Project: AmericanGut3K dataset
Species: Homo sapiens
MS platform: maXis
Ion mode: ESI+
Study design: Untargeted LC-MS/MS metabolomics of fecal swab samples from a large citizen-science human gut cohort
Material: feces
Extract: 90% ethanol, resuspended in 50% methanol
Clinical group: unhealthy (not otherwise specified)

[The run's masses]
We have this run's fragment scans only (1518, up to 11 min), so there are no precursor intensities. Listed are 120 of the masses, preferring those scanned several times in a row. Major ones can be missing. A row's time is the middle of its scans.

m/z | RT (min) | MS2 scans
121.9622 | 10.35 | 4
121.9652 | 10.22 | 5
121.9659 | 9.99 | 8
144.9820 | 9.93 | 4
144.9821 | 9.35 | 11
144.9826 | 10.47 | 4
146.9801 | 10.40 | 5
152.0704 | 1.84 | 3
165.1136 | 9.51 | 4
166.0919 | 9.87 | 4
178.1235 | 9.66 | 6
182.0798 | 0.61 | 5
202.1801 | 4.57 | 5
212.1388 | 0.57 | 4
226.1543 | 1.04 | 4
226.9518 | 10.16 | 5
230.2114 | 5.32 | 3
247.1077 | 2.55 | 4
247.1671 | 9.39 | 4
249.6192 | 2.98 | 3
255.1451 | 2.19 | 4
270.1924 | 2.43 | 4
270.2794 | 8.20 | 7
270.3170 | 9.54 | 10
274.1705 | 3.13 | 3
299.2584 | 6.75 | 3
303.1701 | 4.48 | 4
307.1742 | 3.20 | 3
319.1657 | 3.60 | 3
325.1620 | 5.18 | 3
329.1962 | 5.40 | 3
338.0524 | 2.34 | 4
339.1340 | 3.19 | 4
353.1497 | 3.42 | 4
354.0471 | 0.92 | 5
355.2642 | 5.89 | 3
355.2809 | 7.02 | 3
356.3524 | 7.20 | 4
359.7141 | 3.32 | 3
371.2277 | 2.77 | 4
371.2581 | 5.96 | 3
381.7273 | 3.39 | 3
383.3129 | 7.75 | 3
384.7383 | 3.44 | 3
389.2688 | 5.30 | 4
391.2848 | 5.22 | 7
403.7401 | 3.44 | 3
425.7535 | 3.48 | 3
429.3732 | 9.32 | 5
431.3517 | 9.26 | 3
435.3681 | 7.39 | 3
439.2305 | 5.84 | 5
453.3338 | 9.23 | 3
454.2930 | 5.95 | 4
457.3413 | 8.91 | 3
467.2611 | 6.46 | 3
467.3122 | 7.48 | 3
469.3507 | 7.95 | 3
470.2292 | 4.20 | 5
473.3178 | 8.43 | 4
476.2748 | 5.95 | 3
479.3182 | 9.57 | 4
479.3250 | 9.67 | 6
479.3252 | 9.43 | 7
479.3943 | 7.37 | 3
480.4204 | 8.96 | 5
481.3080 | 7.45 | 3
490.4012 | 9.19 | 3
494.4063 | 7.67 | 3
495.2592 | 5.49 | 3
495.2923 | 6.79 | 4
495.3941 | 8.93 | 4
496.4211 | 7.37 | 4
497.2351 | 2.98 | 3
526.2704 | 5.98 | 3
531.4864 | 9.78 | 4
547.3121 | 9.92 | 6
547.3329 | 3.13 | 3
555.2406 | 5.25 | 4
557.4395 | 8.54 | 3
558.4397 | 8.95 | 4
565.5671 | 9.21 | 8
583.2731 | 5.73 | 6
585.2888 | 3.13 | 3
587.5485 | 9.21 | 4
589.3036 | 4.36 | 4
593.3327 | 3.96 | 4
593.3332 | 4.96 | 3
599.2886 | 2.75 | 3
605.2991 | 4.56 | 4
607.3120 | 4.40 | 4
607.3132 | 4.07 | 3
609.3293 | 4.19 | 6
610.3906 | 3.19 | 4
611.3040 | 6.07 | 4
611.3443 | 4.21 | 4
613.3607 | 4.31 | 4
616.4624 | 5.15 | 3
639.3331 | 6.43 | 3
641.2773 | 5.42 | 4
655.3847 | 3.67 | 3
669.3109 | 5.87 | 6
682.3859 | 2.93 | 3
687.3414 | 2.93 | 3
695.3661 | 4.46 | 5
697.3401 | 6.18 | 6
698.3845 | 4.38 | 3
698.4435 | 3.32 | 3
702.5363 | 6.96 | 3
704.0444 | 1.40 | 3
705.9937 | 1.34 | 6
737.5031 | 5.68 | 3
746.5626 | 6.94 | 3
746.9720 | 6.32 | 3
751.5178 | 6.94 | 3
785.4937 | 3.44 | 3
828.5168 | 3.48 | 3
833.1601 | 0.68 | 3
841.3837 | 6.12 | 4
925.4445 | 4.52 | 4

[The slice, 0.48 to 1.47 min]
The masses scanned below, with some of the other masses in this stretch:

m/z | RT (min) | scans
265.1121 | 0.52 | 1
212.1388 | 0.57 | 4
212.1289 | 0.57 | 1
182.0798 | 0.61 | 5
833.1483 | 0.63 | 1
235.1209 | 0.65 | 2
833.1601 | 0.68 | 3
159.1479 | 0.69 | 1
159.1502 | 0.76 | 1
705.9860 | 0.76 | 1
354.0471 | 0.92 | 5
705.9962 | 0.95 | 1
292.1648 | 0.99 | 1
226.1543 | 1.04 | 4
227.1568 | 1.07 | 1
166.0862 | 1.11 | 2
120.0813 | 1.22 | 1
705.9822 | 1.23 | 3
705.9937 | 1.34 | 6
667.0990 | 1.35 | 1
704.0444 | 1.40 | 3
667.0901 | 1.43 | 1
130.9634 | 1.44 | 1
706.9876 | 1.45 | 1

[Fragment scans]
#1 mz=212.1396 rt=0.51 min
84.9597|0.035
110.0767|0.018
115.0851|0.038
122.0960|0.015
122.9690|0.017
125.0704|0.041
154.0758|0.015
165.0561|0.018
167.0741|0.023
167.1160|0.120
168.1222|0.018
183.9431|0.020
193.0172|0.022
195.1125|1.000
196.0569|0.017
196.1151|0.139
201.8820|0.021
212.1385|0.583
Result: Composition C10H18N3O2+; not identified further. This scan alone may not settle the call.
Ranked candidates for C10H17N3O2 [M+H]+: NCCCC1NC(=O)C2CCCN2C1=O: 25%; not listed: 75%
Fragment ions: m/z 125.0704 C6H9N2O+; m/z 195.1125 C10H15N2O2+; m/z 212.1385 C10H18N3O2+ (precursor)

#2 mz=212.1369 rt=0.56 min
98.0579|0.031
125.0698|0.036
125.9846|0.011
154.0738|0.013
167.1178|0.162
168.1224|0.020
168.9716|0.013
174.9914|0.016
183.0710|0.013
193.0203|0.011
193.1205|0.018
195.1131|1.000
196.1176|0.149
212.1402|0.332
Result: C10H18N3O2+; most likely C10H17N3O2 as [M+H]+. No structure assigned.
Fragment ions: m/z 167.1178 C9H15N2O+; m/z 195.1131 C10H15N2O2+; m/z 212.1402 C10H18N3O2+ (precursor)

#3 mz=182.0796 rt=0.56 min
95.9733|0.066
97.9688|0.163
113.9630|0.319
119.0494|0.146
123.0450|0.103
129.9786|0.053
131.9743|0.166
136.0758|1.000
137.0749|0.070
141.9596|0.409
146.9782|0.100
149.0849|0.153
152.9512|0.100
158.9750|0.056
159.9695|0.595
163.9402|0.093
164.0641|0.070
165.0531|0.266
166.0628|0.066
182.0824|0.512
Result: Mass differences fit NH3 to 165.0531. Low-mass fragments fit 136.0758 C8H10NO+. Commonly read as 136.0758 (tyrosine immonium), though other structures fit. No confident formula. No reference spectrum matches.

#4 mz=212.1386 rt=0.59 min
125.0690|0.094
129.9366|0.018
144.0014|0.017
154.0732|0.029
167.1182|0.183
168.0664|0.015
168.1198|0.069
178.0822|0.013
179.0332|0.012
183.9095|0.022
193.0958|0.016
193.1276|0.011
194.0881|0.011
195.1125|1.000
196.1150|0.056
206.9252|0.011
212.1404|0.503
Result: Composition C10H18N3O2+; not identified further. This scan alone may not settle the call.
Ranked candidates: O=C1C2CCCN2C(=O)C2CCCN12 as [M+NH4]+: 15%; NCCCC1NC(=O)C2CCCN2C1=O as [M+H]+: 4%; not listed: 81%
Fragment ions: m/z 167.1182 C9H15N2O+; m/z 195.1125 C10H15N2O2+; m/z 212.1404 C10H18N3O2+ (precursor)

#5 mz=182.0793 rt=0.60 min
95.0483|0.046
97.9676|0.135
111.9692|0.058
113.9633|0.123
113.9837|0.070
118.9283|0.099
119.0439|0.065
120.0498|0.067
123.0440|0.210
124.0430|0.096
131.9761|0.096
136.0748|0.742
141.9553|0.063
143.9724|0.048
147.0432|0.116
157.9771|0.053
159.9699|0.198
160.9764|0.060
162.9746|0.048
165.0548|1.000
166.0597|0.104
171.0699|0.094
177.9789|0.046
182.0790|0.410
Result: Tentative composition C7H13NNaO3+. This scan alone may not settle the call.

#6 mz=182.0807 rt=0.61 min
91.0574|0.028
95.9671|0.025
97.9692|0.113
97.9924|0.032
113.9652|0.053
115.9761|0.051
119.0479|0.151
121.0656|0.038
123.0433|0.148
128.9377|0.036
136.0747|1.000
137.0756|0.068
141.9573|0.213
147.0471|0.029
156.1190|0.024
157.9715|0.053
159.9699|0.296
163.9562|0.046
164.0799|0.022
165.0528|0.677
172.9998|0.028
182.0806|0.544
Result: Composition C9H12NO3+; not identified further. This scan alone may not settle the call.

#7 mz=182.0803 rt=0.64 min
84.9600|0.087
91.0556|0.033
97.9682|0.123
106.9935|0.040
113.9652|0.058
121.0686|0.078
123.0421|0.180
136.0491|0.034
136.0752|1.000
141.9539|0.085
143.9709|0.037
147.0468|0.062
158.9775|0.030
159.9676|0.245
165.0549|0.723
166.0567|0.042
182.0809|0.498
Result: [M+H]+ of C9H11NO3: Tyrosine, NC(Cc1ccc(O)cc1)C(=O)O. This scan alone may not settle the call.
Ranked candidates for C9H11NO3 [M+H]+: Tyrosine, NC(Cc1ccc(O)cc1)C(=O)O: 91%; not listed: 9%
Fragment ions: m/z 136.0752 C8H10NO+ tyrosine immonium; m/z 165.0549 C9H9O3+; m/z 182.0809 C9H12NO3+ (precursor)

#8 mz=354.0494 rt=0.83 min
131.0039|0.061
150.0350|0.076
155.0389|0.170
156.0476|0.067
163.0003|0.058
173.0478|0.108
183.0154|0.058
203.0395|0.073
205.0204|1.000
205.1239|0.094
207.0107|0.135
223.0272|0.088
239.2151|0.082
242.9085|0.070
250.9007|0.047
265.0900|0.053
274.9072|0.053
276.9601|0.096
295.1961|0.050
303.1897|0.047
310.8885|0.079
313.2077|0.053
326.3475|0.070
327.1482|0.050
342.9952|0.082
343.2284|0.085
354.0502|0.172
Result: Tentative composition C8H16N7O3S3+. This scan alone may not settle the call.
Ranked candidates for C8H15N7O3S3 [M+H]+: Famotidine sulfoxide, NC(N)=Nc1nc(CS(=O)CCC(N)=NS(N)(=O)=O)cs1: 39%; not listed: 61%
Fragment ions: m/z 155.0389 C5H7N4S+; m/z 173.0478 C5H9N4OS+; m/z 205.0204 C5H9N4OS2+; m/z 354.0502 C8H16N7O3S3+ (precursor)

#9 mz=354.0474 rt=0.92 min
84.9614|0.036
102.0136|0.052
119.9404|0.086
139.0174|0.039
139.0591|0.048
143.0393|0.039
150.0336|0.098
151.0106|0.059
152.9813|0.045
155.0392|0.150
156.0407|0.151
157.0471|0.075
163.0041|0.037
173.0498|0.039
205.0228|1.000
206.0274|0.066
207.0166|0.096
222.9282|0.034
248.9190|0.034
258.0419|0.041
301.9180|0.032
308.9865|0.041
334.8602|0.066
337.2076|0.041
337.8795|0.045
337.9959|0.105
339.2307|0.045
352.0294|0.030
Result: [M+H]+ of C8H15N7O3S3; best candidate, uncertain: Famotidine sulfoxide, NC(N)=Nc1nc(CS(=O)CCC(N)=NS(N)(=O)=O)cs1.
Ranked candidates for C8H15N7O3S3 [M+H]+: Famotidine sulfoxide, NC(N)=Nc1nc(CS(=O)CCC(N)=NS(N)(=O)=O)cs1: 67%; not listed: 33%
Fragment ions: m/z 150.0336 C3H8N3O2S+; m/z 155.0392 C5H7N4S+; m/z 156.0407 C5H6N3O3+

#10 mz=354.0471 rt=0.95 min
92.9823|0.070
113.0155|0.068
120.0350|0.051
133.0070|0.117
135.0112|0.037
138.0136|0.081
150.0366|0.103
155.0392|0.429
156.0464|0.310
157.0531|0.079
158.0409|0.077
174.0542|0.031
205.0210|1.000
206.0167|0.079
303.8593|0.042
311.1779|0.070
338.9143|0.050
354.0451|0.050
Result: [M+H]+ of C8H15N7O3S3; best candidate, uncertain: Famotidine sulfoxide, NC(N)=Nc1nc(CS(=O)CCC(N)=NS(N)(=O)=O)cs1.
Ranked candidates for C8H15N7O3S3 [M+H]+: Famotidine sulfoxide, NC(N)=Nc1nc(CS(=O)CCC(N)=NS(N)(=O)=O)cs1: 69%; not listed: 31%
Fragment ions: m/z 92.9823 C2H5S2+; m/z 133.0070 C3H5N2O2S+; m/z 157.0531 C5H9N4S+; m/z 205.0210 C5H9N4OS2+; m/z 354.0451 C8H16N7O3S3+ (precursor)

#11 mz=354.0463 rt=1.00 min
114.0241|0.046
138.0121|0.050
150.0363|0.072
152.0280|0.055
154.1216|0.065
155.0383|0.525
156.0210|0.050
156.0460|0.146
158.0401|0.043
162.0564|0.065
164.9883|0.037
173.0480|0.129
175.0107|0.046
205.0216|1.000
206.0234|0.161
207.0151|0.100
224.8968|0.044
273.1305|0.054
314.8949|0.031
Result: [M+H]+ of C8H15N7O3S3, probably Famotidine sulfoxide, NC(N)=Nc1nc(CS(=O)CCC(N)=NS(N)(=O)=O)cs1.
Ranked candidates for C8H15N7O3S3 [M+H]+: Famotidine sulfoxide, NC(N)=Nc1nc(CS(=O)CCC(N)=NS(N)(=O)=O)cs1: 70%; not listed: 30%
Fragment ions: m/z 138.0121 C5H4N3S+; m/z 152.0280 C6H6N3S+; m/z 155.0383 C5H7N4S+ (piece *Cc1csc(N=C(N)N)n1); m/z 156.0460 C5H8N4S+•; m/z 173.0480 C5H9N4OS+; m/z 175.0107 C4H7N4S2+; m/z 205.0216 C5H9N4OS2+ (piece *S(=O)Cc1csc(N=C(N)N)n1)

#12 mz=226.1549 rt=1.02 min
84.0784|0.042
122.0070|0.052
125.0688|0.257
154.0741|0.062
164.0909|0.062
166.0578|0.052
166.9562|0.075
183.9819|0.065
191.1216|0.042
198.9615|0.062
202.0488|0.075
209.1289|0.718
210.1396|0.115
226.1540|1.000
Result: C11H20N3O2+; most likely C11H19N3O2 as [M+H]+. No structure assigned. This scan alone may not settle the call.
Ranked candidates for C11H19N3O2 [M+H]+: NCCCCC1NC(=O)C2CCCN2C1=O: 36%; not listed: 64%
Fragment ions: m/z 209.1289 C11H17N2O2+; m/z 226.1540 C11H20N3O2+ (precursor)

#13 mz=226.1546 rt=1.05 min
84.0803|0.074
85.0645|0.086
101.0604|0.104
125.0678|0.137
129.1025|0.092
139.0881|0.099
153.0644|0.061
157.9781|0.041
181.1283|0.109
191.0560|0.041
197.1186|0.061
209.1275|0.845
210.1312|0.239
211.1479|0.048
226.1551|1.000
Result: Tentative composition C11H20N3O2+. This scan alone may not settle the call.
Fragment ions: m/z 84.0803 C5H10N+; m/z 85.0645 C5H9O+; m/z 101.0604 C5H9O2+; m/z 129.1025 C6H13N2O+; m/z 209.1275 C11H17N2O2+; m/z 226.1551 C11H20N3O2+ (precursor)

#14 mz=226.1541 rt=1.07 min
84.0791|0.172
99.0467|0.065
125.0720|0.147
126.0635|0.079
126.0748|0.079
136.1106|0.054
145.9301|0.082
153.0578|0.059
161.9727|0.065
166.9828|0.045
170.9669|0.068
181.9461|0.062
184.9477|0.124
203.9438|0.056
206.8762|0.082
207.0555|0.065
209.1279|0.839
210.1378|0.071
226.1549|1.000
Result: C11H20N3O2+; most likely C11H19N3O2 as [M+H]+. No structure assigned. This scan alone may not settle the call.
Ranked candidates for C11H19N3O2 [M+H]+: NCCCCC1NC(=O)C2CCCN2C1=O: 33%; not listed: 67%
Fragment ions: m/z 209.1279 C11H17N2O2+; m/z 226.1549 C11H20N3O2+ (precursor)

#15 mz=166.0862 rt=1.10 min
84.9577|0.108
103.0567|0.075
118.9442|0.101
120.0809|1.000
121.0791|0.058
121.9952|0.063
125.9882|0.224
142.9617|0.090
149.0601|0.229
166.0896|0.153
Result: [M+H]+ of C9H11NO2, probably Phenylalanine, NC(Cc1ccccc1)C(=O)O. This scan alone may not settle the call.
Ranked candidates for C9H11NO2 [M+H]+: Phenylalanine, NC(Cc1ccccc1)C(=O)O: 82%; not listed: 18%
Fragment ions: m/z 120.0809 C8H10N+ phenylalanine immonium; m/z 149.0601 C9H9O2+

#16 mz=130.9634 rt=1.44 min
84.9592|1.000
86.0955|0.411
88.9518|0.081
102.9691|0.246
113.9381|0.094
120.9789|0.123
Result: Likely inorganic or metal-containing ion.

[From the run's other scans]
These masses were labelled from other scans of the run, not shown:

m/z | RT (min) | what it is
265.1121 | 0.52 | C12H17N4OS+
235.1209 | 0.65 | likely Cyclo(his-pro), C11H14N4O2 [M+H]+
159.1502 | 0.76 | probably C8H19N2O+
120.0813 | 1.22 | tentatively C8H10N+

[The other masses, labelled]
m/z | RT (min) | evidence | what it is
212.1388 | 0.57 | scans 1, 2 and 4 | probably C10H17N3O2 [M+H]+
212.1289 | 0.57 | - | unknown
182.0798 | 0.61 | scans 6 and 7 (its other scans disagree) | likely Tyrosine, C9H11NO3 [M+H]+
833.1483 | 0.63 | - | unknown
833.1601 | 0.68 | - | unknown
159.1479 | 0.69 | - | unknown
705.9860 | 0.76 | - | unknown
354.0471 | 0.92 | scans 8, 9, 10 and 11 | likely Famotidine sulfoxide, C8H15N7O3S3 [M+H]+
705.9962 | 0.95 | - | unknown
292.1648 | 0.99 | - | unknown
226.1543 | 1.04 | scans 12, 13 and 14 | probably C11H19N3O2 [M+H]+
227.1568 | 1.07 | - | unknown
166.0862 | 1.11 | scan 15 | likely Phenylalanine, C9H11NO2 [M+H]+
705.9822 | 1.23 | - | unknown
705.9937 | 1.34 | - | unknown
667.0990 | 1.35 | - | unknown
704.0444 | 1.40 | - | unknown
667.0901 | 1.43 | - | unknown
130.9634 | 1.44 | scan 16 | probably an inorganic or metal-containing ion
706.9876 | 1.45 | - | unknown